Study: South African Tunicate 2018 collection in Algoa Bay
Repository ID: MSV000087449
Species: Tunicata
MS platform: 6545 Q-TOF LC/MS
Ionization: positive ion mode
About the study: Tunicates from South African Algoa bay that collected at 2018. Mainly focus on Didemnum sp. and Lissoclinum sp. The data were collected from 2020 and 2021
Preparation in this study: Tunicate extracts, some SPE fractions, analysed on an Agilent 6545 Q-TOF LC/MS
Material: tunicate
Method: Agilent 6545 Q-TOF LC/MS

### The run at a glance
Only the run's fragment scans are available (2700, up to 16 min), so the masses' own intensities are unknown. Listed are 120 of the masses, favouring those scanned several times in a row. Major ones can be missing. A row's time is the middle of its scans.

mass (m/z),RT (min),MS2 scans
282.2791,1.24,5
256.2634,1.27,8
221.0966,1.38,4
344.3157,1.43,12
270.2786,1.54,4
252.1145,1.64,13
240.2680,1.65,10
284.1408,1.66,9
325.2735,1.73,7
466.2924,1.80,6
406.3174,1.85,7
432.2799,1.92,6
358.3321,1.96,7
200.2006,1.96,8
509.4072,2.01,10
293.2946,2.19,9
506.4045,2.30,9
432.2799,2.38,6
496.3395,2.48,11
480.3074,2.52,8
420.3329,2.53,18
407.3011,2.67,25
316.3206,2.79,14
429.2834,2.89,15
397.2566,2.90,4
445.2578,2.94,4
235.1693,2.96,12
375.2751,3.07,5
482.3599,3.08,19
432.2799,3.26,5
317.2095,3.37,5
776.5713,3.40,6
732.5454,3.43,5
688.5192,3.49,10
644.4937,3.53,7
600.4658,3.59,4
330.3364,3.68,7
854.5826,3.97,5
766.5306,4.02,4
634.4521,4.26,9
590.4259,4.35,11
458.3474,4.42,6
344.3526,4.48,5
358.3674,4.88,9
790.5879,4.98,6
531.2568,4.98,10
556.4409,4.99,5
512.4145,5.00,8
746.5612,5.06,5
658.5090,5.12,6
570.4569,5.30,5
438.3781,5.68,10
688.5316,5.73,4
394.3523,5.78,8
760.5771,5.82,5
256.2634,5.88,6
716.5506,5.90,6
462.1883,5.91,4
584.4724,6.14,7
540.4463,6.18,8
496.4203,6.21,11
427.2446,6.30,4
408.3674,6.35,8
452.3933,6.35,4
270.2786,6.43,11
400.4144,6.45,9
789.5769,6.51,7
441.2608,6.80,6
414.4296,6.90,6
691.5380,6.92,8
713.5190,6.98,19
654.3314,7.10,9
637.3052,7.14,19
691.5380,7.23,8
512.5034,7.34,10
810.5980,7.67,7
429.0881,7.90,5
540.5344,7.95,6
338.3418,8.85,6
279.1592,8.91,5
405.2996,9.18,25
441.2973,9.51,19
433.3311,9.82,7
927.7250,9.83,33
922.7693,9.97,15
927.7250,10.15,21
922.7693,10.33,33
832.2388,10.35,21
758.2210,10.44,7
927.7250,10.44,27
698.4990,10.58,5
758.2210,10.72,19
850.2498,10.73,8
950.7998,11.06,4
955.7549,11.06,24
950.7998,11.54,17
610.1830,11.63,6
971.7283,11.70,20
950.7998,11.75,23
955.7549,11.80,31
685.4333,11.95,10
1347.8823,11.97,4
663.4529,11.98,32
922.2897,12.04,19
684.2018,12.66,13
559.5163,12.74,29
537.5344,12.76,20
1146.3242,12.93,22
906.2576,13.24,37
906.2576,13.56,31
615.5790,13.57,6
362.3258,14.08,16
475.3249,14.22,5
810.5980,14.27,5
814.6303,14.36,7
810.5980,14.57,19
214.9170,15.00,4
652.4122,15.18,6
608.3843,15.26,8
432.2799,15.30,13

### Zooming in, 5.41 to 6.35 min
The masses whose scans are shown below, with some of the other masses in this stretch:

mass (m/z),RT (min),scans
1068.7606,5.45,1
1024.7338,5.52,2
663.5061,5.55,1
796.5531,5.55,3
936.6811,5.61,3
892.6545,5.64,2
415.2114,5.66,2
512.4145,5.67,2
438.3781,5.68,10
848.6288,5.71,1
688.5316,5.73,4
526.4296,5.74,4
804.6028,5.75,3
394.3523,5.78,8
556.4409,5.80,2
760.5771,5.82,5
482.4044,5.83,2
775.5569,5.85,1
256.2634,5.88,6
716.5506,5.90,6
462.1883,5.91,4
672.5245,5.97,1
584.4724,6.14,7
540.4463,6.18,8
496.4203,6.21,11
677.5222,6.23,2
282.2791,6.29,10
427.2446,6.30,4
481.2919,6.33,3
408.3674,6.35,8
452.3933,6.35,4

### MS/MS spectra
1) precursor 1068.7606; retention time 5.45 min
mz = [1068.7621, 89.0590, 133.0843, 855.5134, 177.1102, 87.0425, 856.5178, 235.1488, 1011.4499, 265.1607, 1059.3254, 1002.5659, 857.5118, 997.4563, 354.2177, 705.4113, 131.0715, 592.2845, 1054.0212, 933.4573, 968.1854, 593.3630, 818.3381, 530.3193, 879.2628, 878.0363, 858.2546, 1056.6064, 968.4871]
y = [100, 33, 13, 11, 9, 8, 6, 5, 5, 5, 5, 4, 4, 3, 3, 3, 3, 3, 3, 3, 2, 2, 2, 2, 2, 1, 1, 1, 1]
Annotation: Best ion formula, uncertain: C52H110NO20+. This scan alone may not settle the call.

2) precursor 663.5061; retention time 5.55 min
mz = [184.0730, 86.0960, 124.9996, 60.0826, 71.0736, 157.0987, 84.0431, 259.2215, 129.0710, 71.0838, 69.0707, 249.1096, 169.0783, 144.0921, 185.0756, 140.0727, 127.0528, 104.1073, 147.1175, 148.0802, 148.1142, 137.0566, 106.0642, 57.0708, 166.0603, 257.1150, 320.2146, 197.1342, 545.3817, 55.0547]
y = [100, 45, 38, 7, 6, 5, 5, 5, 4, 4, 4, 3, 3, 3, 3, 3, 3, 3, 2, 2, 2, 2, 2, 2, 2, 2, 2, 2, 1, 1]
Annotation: A weak lead: SM 30:1;O3, C35H71N2O7P, [M+H]+. This ion alone may not settle the call.
Peak formulas, by exact mass: 69.0707 C5H9+ | 86.0960 C5H12N+ | 124.9996 C2H6O4P+

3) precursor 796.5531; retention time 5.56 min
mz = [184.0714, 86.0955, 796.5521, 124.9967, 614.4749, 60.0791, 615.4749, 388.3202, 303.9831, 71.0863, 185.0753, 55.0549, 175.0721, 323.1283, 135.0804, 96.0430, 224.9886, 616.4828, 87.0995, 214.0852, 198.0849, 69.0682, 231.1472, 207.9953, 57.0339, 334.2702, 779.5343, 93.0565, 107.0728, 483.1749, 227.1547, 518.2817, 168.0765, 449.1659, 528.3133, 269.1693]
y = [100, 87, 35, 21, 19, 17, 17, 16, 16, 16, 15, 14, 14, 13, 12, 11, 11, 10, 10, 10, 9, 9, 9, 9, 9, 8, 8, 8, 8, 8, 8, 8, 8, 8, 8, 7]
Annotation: By mass alone: 168.0765 C7H10N3O2+, 135.0804 C9H11O+, 86.0955 C5H12N+, 71.0863 C5H11+, 57.0339 C3H5O+, 55.0549 C4H7+.

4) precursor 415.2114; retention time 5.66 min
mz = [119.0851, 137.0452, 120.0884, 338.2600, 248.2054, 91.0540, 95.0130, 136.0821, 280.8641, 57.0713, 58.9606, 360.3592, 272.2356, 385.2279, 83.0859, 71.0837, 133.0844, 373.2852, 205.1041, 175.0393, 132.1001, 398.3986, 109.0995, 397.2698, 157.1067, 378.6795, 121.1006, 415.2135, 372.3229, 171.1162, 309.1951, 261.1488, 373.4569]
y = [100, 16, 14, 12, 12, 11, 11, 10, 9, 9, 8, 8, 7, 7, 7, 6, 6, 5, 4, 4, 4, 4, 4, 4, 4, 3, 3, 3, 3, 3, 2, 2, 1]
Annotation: Ion formula C24H31O6+; adduct and structure open.
Peak formulas, by exact mass: 83.0859 C6H11+ | 91.0540 C7H7+ | 95.0130 C5H3O2+ | 119.0851 C9H11+ | 137.0452 C4H9O5+ | 175.0393 C10H7O3+ | 415.2135 precursor

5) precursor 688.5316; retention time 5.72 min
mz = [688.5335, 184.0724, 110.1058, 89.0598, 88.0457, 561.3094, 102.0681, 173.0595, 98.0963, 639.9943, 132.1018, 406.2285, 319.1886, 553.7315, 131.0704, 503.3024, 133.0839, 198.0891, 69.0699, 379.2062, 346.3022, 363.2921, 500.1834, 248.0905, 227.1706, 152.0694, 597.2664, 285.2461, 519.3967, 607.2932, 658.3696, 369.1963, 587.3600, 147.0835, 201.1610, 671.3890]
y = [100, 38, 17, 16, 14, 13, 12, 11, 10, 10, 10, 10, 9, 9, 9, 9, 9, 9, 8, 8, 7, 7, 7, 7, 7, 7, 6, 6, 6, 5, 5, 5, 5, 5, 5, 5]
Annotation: Lipid: PC O-30:2 (C38H74NO7P, [M+H]+).
Peak formulas, by exact mass: 69.0699 C5H9+ | 98.0963 C6H12N+ | 131.0704 C6H11O3+ | 132.1018 C6H14NO2+ | 173.0595 C11H9O2+ | 198.0891 C6H17NO4P+ | 285.2461 C20H31N+• | 319.1886 C19H27O4+ | 363.2921 C26H37N+• | 688.5335 precursor

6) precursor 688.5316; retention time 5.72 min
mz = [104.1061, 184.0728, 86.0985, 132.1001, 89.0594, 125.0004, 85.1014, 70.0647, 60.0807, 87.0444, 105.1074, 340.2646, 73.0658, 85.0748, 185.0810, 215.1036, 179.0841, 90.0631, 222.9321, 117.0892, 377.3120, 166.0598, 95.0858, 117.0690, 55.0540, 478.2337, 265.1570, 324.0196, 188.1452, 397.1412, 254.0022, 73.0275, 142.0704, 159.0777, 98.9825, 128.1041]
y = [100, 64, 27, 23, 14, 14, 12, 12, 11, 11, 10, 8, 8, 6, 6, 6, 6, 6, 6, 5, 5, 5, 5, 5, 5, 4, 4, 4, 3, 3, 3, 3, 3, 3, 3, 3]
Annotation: Level 3: PC O-30:2 | C38H74NO7P | [M+H]+.
Peak formulas, by exact mass: 55.0540 C4H7+ | 60.0807 C3H10N+ | 70.0647 C4H8N+ | 85.1014 C6H13+ | 87.0444 C4H7O2+ | 95.0858 C7H11+ | 104.1061 C5H14NO+ | 117.0690 C9H9+ | 125.0004 C2H6O4P+ | 179.0841 C7H16O3P+ | 185.0810 C9H13O4+ | 215.1036 C7H20O5P+ | 340.2646 C23H34NO+

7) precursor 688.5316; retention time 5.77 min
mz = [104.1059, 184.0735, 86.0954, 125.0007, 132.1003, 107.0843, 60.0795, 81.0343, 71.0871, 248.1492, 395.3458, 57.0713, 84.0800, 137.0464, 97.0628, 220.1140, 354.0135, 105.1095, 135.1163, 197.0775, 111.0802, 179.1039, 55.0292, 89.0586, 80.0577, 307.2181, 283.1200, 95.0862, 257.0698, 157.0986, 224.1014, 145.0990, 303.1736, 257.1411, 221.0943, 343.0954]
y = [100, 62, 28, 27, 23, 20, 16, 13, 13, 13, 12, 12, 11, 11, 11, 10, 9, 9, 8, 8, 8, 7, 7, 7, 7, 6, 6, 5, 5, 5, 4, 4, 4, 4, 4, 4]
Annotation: Lipid: PC O-30:2 (C38H74NO7P, [M+H]+).
Peak formulas, by exact mass: 81.0343 C5H5O+ | 84.0800 C5H10N+ | 86.0954 C5H12N+ | 95.0862 C7H11+ | 104.1059 C5H14NO+ | 111.0802 C7H11O+ | 125.0007 C2H6O4P+ | 135.1163 C10H15+ | 137.0464 C7H7NO2+•

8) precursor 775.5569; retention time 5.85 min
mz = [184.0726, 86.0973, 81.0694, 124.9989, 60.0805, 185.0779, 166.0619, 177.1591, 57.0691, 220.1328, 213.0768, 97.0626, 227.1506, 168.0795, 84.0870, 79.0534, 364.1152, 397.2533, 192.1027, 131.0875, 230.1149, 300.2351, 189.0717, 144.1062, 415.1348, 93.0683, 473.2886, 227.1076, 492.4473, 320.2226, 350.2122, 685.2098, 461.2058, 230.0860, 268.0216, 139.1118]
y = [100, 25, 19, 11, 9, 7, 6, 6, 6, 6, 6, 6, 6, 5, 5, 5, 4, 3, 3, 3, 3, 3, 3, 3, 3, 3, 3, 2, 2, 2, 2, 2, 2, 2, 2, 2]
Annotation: Best ion formula, uncertain: C41H80N2O9P+.
Peak formulas, by exact mass: 57.0691 C4H9+ | 60.0805 C3H10N+ | 79.0534 C6H7+ | 81.0694 C6H9+ | 86.0973 C5H12N+ | 166.0619 C5H13NO3P+ | 177.1591 C8H21N2O2+ | 213.0768 C10H13O5+ | 220.1328 C13H18NO2+ | 227.1506 C8H24N2O3P+

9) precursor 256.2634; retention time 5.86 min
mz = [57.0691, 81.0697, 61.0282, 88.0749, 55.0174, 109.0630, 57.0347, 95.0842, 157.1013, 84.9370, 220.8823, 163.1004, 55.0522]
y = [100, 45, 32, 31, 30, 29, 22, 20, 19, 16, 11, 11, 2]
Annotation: Ion formula C16H34NO+; adduct and structure open.
Peak formulas, by exact mass: 55.0174 C3H3O+ | 57.0691 C4H9+ | 81.0697 C6H9+ | 88.0749 C4H10NO+

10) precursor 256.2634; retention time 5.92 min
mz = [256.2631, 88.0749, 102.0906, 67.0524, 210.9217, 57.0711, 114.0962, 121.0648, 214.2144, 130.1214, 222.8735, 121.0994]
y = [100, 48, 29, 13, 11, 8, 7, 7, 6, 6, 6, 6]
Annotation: C16H34NO+; most likely C16H33NO as [M+H]+. No structure assigned.
Peak formulas, by exact mass: 88.0749 C4H10NO+ | 102.0906 C5H12NO+ | 256.2631 precursor
Candidates for C16H33NO [M+H]+, with the chance of each: Palmitamide, CCCCCCCCCCCCCCCC(N)=O: 15% | something else: 85%

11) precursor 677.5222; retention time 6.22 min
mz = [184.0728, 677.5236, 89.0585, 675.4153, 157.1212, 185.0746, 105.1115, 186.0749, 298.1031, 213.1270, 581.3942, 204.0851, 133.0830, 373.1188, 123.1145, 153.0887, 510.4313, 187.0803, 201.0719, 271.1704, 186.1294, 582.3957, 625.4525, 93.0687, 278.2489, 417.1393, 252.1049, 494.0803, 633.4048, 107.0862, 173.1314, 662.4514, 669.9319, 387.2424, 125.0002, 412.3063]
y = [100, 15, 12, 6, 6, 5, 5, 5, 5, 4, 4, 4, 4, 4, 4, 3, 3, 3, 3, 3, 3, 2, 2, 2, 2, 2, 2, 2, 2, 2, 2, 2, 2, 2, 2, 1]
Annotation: Best ion formula, uncertain: C36H74N2O7P+.
Peak formulas, by exact mass: 213.1270 C15H17O+ | 677.5236 precursor

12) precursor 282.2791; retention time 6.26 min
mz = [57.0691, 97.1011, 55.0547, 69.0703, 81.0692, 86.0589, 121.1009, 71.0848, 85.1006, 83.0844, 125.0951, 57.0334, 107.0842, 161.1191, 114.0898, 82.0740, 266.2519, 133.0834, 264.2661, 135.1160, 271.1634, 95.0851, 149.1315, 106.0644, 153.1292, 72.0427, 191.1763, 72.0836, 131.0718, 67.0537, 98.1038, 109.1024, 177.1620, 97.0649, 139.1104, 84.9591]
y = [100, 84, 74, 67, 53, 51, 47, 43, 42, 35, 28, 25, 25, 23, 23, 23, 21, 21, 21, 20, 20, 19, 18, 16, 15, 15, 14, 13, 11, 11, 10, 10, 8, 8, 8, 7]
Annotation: Ion formula C18H36NO+; adduct and structure open.
Peak formulas, by exact mass: 55.0547 C4H7+ | 57.0334 C3H5O+ | 57.0691 C4H9+ | 67.0537 C5H7+ | 69.0703 C5H9+ | 71.0848 C5H11+ | 81.0692 C6H9+ | 85.1006 C6H13+ | 95.0851 C7H11+ | 97.0649 C6H9O+ | 97.1011 C7H13+ | 121.1009 C9H13+ | 125.0951 C8H13O+ | 135.1160 C10H15+ | 149.1315 C11H17+

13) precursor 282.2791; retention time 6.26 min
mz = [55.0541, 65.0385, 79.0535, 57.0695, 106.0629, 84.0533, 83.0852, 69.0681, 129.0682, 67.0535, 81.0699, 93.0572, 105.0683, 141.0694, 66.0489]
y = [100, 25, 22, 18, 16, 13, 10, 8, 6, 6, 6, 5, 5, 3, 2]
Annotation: Ion formula C18H36NO+; adduct and structure open.
Peak formulas, by exact mass: 55.0541 C4H7+ | 57.0695 C4H9+ | 65.0385 C5H5+ | 67.0535 C5H7+ | 79.0535 C6H7+ | 81.0699 C6H9+ | 83.0852 C6H11+

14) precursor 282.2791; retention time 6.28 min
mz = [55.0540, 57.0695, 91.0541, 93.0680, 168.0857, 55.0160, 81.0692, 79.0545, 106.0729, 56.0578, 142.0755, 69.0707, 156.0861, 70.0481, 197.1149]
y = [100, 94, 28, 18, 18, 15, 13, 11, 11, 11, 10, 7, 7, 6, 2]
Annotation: Ion formula C18H36NO+; adduct and structure open. Class: Fatty Acyls.
Peak formulas, by exact mass: 55.0540 C4H7+ | 57.0695 C4H9+ | 69.0707 C5H9+ | 79.0545 C6H7+ | 81.0692 C6H9+ | 91.0541 C7H7+

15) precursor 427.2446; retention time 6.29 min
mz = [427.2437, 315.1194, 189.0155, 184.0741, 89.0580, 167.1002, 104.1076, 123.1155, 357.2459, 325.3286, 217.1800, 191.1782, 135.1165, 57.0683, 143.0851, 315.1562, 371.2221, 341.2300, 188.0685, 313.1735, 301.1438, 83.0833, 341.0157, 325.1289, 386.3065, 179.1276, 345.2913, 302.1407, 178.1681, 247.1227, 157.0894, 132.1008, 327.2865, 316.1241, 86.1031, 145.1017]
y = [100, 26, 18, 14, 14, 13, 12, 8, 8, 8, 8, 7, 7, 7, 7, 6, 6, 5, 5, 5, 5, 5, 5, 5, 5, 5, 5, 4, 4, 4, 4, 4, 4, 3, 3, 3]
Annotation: By mass alone: 145.1017 C11H13+, 143.0851 C11H11+, 135.1165 C10H15+, 104.1076 C5H14NO+.

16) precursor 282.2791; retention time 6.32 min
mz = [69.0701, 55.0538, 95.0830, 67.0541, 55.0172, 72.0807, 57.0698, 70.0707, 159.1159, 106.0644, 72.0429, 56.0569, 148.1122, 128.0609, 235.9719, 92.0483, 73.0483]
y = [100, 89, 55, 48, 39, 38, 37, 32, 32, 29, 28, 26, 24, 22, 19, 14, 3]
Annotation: Ion formula C18H36NO+; adduct and structure open.
Peak formulas, by exact mass: 55.0172 C3H3O+ | 55.0538 C4H7+ | 57.0698 C4H9+ | 67.0541 C5H7+ | 69.0701 C5H9+ | 72.0807 C4H10N+
Candidates for C18H35NO [M+H]+, with the chance of each: azacyclononadecan-2-one, O=C1CCCCCCCCCCCCCCCCCN1: 30% | something else: 70%

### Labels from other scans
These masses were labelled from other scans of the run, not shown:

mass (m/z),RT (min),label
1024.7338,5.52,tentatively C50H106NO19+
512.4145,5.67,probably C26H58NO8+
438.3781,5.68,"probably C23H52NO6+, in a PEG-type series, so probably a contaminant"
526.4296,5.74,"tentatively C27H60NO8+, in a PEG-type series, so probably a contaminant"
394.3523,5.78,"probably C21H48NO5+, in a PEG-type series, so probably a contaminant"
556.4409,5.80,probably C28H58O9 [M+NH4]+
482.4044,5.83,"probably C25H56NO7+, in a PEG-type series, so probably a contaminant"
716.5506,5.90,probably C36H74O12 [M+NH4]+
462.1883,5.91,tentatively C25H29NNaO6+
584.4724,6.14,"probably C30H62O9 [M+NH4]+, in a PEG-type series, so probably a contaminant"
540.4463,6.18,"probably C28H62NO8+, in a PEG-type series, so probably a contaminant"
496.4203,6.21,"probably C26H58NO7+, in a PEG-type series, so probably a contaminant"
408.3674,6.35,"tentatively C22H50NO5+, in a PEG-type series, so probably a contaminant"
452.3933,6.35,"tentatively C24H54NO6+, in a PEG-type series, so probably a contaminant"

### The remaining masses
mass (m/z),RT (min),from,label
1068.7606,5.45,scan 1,tentatively C52H110NO20+
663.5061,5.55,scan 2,"tentatively SM 30:1;O3, C35H71N2O7P [M+H]+"
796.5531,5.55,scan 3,unknown
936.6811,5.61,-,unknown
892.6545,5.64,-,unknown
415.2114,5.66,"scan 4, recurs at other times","C24H31O6+ (perhaps background, or a peak's tail)"
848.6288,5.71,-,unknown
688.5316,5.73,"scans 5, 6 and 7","PC O-30:2, C38H74NO7P [M+H]+"
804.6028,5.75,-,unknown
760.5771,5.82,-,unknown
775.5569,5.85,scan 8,tentatively C41H80N2O9P+
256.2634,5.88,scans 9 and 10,probably C16H33NO [M+H]+
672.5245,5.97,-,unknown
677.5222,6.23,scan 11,tentatively C36H74N2O7P+
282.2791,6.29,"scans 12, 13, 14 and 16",C18H36NO+
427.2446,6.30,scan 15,unknown
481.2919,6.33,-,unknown